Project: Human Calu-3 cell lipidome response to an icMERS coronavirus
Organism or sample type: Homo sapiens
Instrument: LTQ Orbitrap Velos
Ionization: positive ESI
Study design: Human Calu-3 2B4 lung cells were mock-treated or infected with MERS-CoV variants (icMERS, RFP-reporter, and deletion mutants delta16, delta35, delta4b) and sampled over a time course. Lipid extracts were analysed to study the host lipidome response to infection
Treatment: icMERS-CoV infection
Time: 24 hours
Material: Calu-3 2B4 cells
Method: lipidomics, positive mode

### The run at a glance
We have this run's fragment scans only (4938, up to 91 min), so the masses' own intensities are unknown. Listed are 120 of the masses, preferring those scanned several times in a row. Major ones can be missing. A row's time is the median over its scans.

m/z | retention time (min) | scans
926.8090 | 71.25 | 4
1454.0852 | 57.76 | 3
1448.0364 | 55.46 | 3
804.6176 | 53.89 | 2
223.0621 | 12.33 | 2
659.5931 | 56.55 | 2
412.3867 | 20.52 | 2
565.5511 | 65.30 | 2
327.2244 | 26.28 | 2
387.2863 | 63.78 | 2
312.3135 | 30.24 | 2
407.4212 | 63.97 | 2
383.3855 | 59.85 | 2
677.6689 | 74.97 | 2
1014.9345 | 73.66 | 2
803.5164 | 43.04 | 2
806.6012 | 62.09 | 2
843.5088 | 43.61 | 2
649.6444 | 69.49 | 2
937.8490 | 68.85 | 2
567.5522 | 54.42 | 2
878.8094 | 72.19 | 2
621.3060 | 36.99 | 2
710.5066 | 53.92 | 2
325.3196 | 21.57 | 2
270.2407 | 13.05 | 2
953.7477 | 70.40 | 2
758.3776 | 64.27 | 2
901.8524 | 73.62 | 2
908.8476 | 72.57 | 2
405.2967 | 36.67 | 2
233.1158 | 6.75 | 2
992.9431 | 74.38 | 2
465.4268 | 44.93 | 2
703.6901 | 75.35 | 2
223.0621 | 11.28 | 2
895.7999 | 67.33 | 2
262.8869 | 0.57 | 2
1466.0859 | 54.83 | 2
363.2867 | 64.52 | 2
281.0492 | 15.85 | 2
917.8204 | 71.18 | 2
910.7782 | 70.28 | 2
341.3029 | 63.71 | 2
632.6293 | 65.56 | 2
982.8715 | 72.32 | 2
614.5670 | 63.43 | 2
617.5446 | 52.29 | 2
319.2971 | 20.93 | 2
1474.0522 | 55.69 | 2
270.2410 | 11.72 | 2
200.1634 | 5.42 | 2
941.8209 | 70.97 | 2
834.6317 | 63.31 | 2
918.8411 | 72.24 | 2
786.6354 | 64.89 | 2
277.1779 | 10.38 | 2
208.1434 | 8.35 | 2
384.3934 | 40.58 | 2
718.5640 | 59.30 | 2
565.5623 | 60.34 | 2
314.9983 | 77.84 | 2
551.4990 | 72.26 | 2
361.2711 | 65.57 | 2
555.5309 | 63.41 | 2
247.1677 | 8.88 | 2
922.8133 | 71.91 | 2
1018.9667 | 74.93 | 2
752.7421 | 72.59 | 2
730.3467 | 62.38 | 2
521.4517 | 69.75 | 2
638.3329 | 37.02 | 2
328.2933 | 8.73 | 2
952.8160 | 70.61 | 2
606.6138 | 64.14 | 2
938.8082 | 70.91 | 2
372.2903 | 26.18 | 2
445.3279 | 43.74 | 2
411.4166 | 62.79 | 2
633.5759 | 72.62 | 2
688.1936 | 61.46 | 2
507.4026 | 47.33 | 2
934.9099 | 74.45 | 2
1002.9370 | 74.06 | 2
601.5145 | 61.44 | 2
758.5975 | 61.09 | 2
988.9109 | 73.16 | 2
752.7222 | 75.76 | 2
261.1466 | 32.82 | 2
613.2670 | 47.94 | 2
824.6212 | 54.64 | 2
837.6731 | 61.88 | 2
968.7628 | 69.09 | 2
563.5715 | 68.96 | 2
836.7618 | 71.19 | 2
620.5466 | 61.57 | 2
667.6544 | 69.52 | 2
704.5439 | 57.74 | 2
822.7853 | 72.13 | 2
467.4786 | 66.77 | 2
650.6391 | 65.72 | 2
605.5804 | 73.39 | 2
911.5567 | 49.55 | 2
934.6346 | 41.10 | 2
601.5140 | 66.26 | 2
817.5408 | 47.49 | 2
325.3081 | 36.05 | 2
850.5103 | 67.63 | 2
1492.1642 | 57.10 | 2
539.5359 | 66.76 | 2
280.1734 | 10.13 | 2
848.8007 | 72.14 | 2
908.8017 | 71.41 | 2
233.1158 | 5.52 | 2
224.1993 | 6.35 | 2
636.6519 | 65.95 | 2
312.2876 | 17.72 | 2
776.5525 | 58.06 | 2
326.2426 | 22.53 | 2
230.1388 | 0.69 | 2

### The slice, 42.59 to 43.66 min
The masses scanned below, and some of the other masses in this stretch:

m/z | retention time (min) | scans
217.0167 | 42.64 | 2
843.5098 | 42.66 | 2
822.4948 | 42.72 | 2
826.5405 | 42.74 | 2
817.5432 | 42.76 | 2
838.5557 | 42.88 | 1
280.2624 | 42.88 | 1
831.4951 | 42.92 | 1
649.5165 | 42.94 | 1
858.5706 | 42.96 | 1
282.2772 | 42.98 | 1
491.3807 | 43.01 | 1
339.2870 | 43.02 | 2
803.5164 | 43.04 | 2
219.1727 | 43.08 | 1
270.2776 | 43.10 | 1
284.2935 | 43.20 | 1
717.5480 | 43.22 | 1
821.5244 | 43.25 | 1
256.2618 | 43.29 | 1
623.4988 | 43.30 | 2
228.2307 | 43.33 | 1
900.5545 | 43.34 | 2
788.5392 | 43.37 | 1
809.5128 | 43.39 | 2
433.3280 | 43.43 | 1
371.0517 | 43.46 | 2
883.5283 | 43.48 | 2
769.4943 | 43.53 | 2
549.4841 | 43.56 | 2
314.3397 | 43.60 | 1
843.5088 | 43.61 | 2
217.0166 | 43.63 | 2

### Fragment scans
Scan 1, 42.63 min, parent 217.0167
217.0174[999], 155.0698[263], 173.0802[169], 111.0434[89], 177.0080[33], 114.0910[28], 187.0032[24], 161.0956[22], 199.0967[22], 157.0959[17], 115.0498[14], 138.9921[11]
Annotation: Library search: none. Formula: undetermined.

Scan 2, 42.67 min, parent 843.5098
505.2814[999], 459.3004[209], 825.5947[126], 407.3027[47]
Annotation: Ion formula probably C46H77NaO10P+.
Fragment ions: 505.2814 C30H43NaO3P+

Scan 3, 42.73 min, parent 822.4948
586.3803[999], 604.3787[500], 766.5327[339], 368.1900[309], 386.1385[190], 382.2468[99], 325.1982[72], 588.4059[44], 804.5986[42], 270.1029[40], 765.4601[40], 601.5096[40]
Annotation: Ion formula probably C44H72NO13+.
Fragment ions: 604.3787 C31H56O11+•; 588.4059 C31H58NO9+; 586.3803 C27H56NO12+; 386.1385 C24H20NO4+; 368.1900 C15H30NO9+

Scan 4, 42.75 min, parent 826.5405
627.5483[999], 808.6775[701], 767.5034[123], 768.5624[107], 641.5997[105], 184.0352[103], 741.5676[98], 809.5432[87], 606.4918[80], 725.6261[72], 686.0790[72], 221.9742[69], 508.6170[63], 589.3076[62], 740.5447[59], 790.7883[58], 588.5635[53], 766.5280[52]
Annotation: Tentatively the lipid PI 32:1 (C41H77O13P, [M+NH4]+). This ion alone may not settle the call.
Fragment ions: 767.5034 C39H76O12P+ loss of C2H5NO; 627.5483 C38H76O4P+; 606.4918 C33H68NO8+; 184.0352 C8H8O5+•

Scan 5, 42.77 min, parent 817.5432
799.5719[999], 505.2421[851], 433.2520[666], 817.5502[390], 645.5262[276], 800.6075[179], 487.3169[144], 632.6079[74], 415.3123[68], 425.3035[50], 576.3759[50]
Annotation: Ion formula probably C46H78N2O8P+. This scan alone may not settle the call.

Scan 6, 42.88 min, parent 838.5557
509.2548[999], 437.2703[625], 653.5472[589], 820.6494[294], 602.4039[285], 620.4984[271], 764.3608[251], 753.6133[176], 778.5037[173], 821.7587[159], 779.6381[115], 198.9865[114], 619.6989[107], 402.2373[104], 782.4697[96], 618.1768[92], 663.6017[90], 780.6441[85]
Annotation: [M+H]+ of PS 40:5, C46H80NO10P (rule-based lipid annotation).
Fragment ions: 620.4984 C34H71NO6P+; 602.4039 C35H56NO7+; 437.2703 C31H35NO+•; 402.2373 C20H37NO5P+

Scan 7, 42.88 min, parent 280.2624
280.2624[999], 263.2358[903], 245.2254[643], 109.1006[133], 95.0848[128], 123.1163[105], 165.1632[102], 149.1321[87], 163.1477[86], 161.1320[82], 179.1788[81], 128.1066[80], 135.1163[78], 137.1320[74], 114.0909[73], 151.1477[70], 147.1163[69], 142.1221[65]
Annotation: Ion formula probably C18H34NO+.
Fragment ions: 280.2624 C18H34NO+ precursor; 263.2358 C18H31O+ loss of NH3; 245.2254 C18H29+ loss of H2O + NH3; 179.1788 C13H23+; 165.1632 C12H21+; 163.1477 C12H19+; 151.1477 C11H19+; 149.1321 C11H17+; 147.1163 C11H15+; 142.1221 C8H16NO+; 137.1320 C10H17+; 135.1163 C10H15+; 128.1066 C7H14NO+; 123.1163 C9H15+; 114.0909 C6H12NO+; 109.1006 C8H13+; 95.0848 C7H11+

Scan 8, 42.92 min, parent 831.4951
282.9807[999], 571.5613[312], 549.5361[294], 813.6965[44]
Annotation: Tentatively the lipid PI 32:1 (C41H77O13P, [M+Na]+). This scan alone may not settle the call.
Fragment ions: 282.9807 C5H9NaO10P+

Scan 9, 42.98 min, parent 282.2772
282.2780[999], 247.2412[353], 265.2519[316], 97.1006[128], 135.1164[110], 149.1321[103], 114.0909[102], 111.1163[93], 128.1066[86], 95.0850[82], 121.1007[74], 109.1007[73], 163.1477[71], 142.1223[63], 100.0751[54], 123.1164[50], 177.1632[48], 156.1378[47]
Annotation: Tentatively the lipid FA 18:1 amide (C18H35NO, [M+H]+).
Fragment ions: 282.2780 C18H36NO+ precursor; 265.2519 C18H33O+ loss of NH3; 247.2412 C18H31+ loss of H2O + NH3; 156.1378 C9H18NO+; 149.1321 C11H17+; 142.1223 C8H16NO+; 135.1164 C10H15+; 128.1066 C7H14NO+; 123.1164 C9H15+; 121.1007 C9H13+; 114.0909 C6H12NO+; 111.1163 C8H15+; 109.1007 C8H13+; 100.0751 C5H10NO+; 97.1006 C7H13+; 95.0850 C7H11+

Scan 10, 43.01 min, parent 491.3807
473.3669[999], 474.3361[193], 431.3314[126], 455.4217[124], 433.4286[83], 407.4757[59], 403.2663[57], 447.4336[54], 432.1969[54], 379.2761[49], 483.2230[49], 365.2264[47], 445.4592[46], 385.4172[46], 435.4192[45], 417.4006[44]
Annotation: Ion formula probably C29H51N2O4+.

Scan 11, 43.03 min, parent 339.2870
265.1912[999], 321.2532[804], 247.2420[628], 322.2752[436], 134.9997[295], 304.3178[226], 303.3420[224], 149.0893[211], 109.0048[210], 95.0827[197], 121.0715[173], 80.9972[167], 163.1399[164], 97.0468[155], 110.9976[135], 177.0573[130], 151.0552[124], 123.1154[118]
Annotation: Ion formula probably C21H39O3+. Much of the strong signal is not assigned to this ion.

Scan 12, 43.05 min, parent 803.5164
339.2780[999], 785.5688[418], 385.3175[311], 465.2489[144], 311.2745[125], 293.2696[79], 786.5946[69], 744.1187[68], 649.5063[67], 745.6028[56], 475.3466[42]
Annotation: Ion formula probably C46H76O9P+. This ion alone may not settle the call.

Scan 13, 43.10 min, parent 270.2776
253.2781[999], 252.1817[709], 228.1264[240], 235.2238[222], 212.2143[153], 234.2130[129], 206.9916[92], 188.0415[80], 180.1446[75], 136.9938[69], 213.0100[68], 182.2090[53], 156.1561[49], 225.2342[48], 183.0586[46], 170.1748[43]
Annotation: Ion formula probably C17H36NO+. This scan alone may not settle the call. Much of the strong signal is not assigned to this ion.

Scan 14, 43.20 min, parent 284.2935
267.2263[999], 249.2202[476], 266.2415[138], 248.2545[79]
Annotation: Ion formula probably C18H38NO+. This scan alone may not settle the call. Much of the strong signal is not assigned to this ion.

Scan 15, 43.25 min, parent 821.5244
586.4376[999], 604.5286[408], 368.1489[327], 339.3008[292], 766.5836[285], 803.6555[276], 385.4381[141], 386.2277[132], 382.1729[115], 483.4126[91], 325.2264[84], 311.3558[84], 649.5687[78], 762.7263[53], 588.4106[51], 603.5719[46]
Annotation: Ion formula probably C46H78O10P+. This scan alone may not settle the call.

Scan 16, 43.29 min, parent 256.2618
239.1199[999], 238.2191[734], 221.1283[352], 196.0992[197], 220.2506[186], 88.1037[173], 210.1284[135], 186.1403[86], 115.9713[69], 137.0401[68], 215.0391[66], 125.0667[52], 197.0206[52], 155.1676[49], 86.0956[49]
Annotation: Ion formula probably C16H34NO+. This scan alone may not settle the call. Much of the strong signal is not assigned to this ion.

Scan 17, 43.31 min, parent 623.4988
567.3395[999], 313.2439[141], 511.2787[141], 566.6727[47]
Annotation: Ion formula C41H67O4+; adduct and structure open. This scan alone may not settle the call. Much of the strong signal is not assigned to this ion.

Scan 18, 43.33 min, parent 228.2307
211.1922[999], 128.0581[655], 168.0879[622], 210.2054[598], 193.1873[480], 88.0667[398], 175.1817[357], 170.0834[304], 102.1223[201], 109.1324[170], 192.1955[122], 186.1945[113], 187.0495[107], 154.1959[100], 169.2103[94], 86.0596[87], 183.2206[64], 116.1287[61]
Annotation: Ion formula probably C14H30NO+. Much of the strong signal is not assigned to this ion.

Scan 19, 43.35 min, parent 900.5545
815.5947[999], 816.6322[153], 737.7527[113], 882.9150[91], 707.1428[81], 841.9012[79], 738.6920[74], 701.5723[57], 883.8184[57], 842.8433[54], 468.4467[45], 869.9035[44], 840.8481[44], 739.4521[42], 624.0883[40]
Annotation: Ion formula probably C47H83NO13P+. This ion alone may not settle the call.

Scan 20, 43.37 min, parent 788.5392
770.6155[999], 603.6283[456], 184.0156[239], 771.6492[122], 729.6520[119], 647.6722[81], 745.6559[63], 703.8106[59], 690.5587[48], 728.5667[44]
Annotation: Ion formula probably C42H79NO10P+. Much of the strong signal is not assigned to this ion.

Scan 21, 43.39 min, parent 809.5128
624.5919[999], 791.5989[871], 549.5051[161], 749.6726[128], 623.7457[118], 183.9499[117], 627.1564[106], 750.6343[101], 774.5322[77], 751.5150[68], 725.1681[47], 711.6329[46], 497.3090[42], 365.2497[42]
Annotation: Ion formula probably C41H78O13P+. This ion alone may not settle the call. Much of the strong signal is not assigned to this ion.

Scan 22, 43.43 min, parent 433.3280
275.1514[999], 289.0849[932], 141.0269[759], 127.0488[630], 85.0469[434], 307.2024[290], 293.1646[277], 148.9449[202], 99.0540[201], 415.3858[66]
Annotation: Ion formula probably C27H45O4+. This scan alone may not settle the call. Much of the strong signal is not assigned to this ion.

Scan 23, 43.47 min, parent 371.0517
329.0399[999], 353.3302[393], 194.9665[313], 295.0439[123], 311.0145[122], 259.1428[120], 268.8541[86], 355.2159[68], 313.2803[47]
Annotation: Reads as metal adduct ion. This scan alone may not settle the call.

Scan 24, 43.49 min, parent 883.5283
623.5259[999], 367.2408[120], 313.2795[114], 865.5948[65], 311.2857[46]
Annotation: Ion formula C47H80O13P+; adduct and structure open. This scan alone may not settle the call.

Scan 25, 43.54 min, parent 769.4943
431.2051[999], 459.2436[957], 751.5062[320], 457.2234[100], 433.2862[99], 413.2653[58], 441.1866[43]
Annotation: Ion formula probably C40H75NaO10P+. This ion alone may not settle the call. Much of the strong signal is not assigned to this ion.

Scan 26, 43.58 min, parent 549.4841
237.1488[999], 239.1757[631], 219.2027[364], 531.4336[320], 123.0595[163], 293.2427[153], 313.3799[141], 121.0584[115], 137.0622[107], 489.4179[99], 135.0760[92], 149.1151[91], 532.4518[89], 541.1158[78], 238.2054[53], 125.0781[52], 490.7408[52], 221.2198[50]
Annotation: Ion formula probably C35H65O4+. This scan alone may not settle the call.

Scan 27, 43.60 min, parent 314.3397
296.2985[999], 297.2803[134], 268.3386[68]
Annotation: Ion formula probably C20H44NO+. This scan alone may not settle the call.

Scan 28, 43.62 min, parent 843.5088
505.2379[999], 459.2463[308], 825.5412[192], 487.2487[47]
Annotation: Ion formula C46H77NaO10P+; adduct and structure open. This scan alone may not settle the call.

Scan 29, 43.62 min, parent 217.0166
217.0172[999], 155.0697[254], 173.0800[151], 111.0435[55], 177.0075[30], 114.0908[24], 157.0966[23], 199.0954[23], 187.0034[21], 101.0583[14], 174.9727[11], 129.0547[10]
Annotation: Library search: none. Formula: undetermined. Fragments with one fitting formula: 111.0435 C6H7O2+.

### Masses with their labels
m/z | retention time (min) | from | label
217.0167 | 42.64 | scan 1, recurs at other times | unknown (perhaps background, or a peak's tail)
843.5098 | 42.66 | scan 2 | tentatively C46H77NaO10P+
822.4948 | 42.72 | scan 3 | tentatively C44H72NO13+
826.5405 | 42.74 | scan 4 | tentatively PI 32:1, C41H77O13P [M+NH4]+
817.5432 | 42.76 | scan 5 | tentatively C46H78N2O8P+
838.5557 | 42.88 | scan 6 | PS 40:5, C46H80NO10P [M+H]+
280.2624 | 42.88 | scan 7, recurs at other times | tentatively C18H34NO+ (perhaps background, or a peak's tail)
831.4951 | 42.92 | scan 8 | tentatively PI 32:1, C41H77O13P [M+Na]+
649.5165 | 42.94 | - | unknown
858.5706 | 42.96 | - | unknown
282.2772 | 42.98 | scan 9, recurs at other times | tentatively FA 18:1 amide, C18H35NO [M+H]+, usually a lab contaminant (perhaps background, or a peak's tail)
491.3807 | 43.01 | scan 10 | tentatively C29H51N2O4+
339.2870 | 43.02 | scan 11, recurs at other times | tentatively C21H39O3+ (the spectrum may be mixed) (perhaps background, or a peak's tail)
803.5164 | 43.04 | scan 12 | tentatively C46H76O9P+
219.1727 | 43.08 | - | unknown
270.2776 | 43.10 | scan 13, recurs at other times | tentatively C17H36NO+ (the spectrum may be mixed) (perhaps background, or a peak's tail)
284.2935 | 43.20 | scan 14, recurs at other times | tentatively C18H38NO+ (the spectrum may be mixed) (perhaps background, or a peak's tail)
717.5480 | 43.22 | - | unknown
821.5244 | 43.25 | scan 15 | tentatively C46H78O10P+
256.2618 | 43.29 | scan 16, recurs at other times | tentatively C16H34NO+ (the spectrum may be mixed) (perhaps background, or a peak's tail)
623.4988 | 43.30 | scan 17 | probably C41H67O4+ (the spectrum may be mixed)
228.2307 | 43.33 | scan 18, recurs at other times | tentatively C14H30NO+ (the spectrum may be mixed) (perhaps background, or a peak's tail)
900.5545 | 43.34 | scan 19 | tentatively C47H83NO13P+
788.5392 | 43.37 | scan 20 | tentatively C42H79NO10P+ (the spectrum may be mixed)
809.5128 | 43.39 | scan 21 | tentatively C41H78O13P+ (the spectrum may be mixed)
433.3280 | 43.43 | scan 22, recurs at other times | tentatively C27H45O4+ (the spectrum may be mixed) (perhaps background, or a peak's tail)
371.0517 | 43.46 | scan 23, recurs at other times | probably a metal adduct ion (perhaps background, or a peak's tail)
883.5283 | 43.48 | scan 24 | probably C47H80O13P+
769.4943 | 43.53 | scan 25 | tentatively C40H75NaO10P+ (the spectrum may be mixed)
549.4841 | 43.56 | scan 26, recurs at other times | tentatively C35H65O4+ (perhaps background, or a peak's tail)
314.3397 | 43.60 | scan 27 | tentatively C20H44NO+
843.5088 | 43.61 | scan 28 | probably C46H77NaO10P+
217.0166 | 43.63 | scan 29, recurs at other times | unknown (perhaps background, or a peak's tail)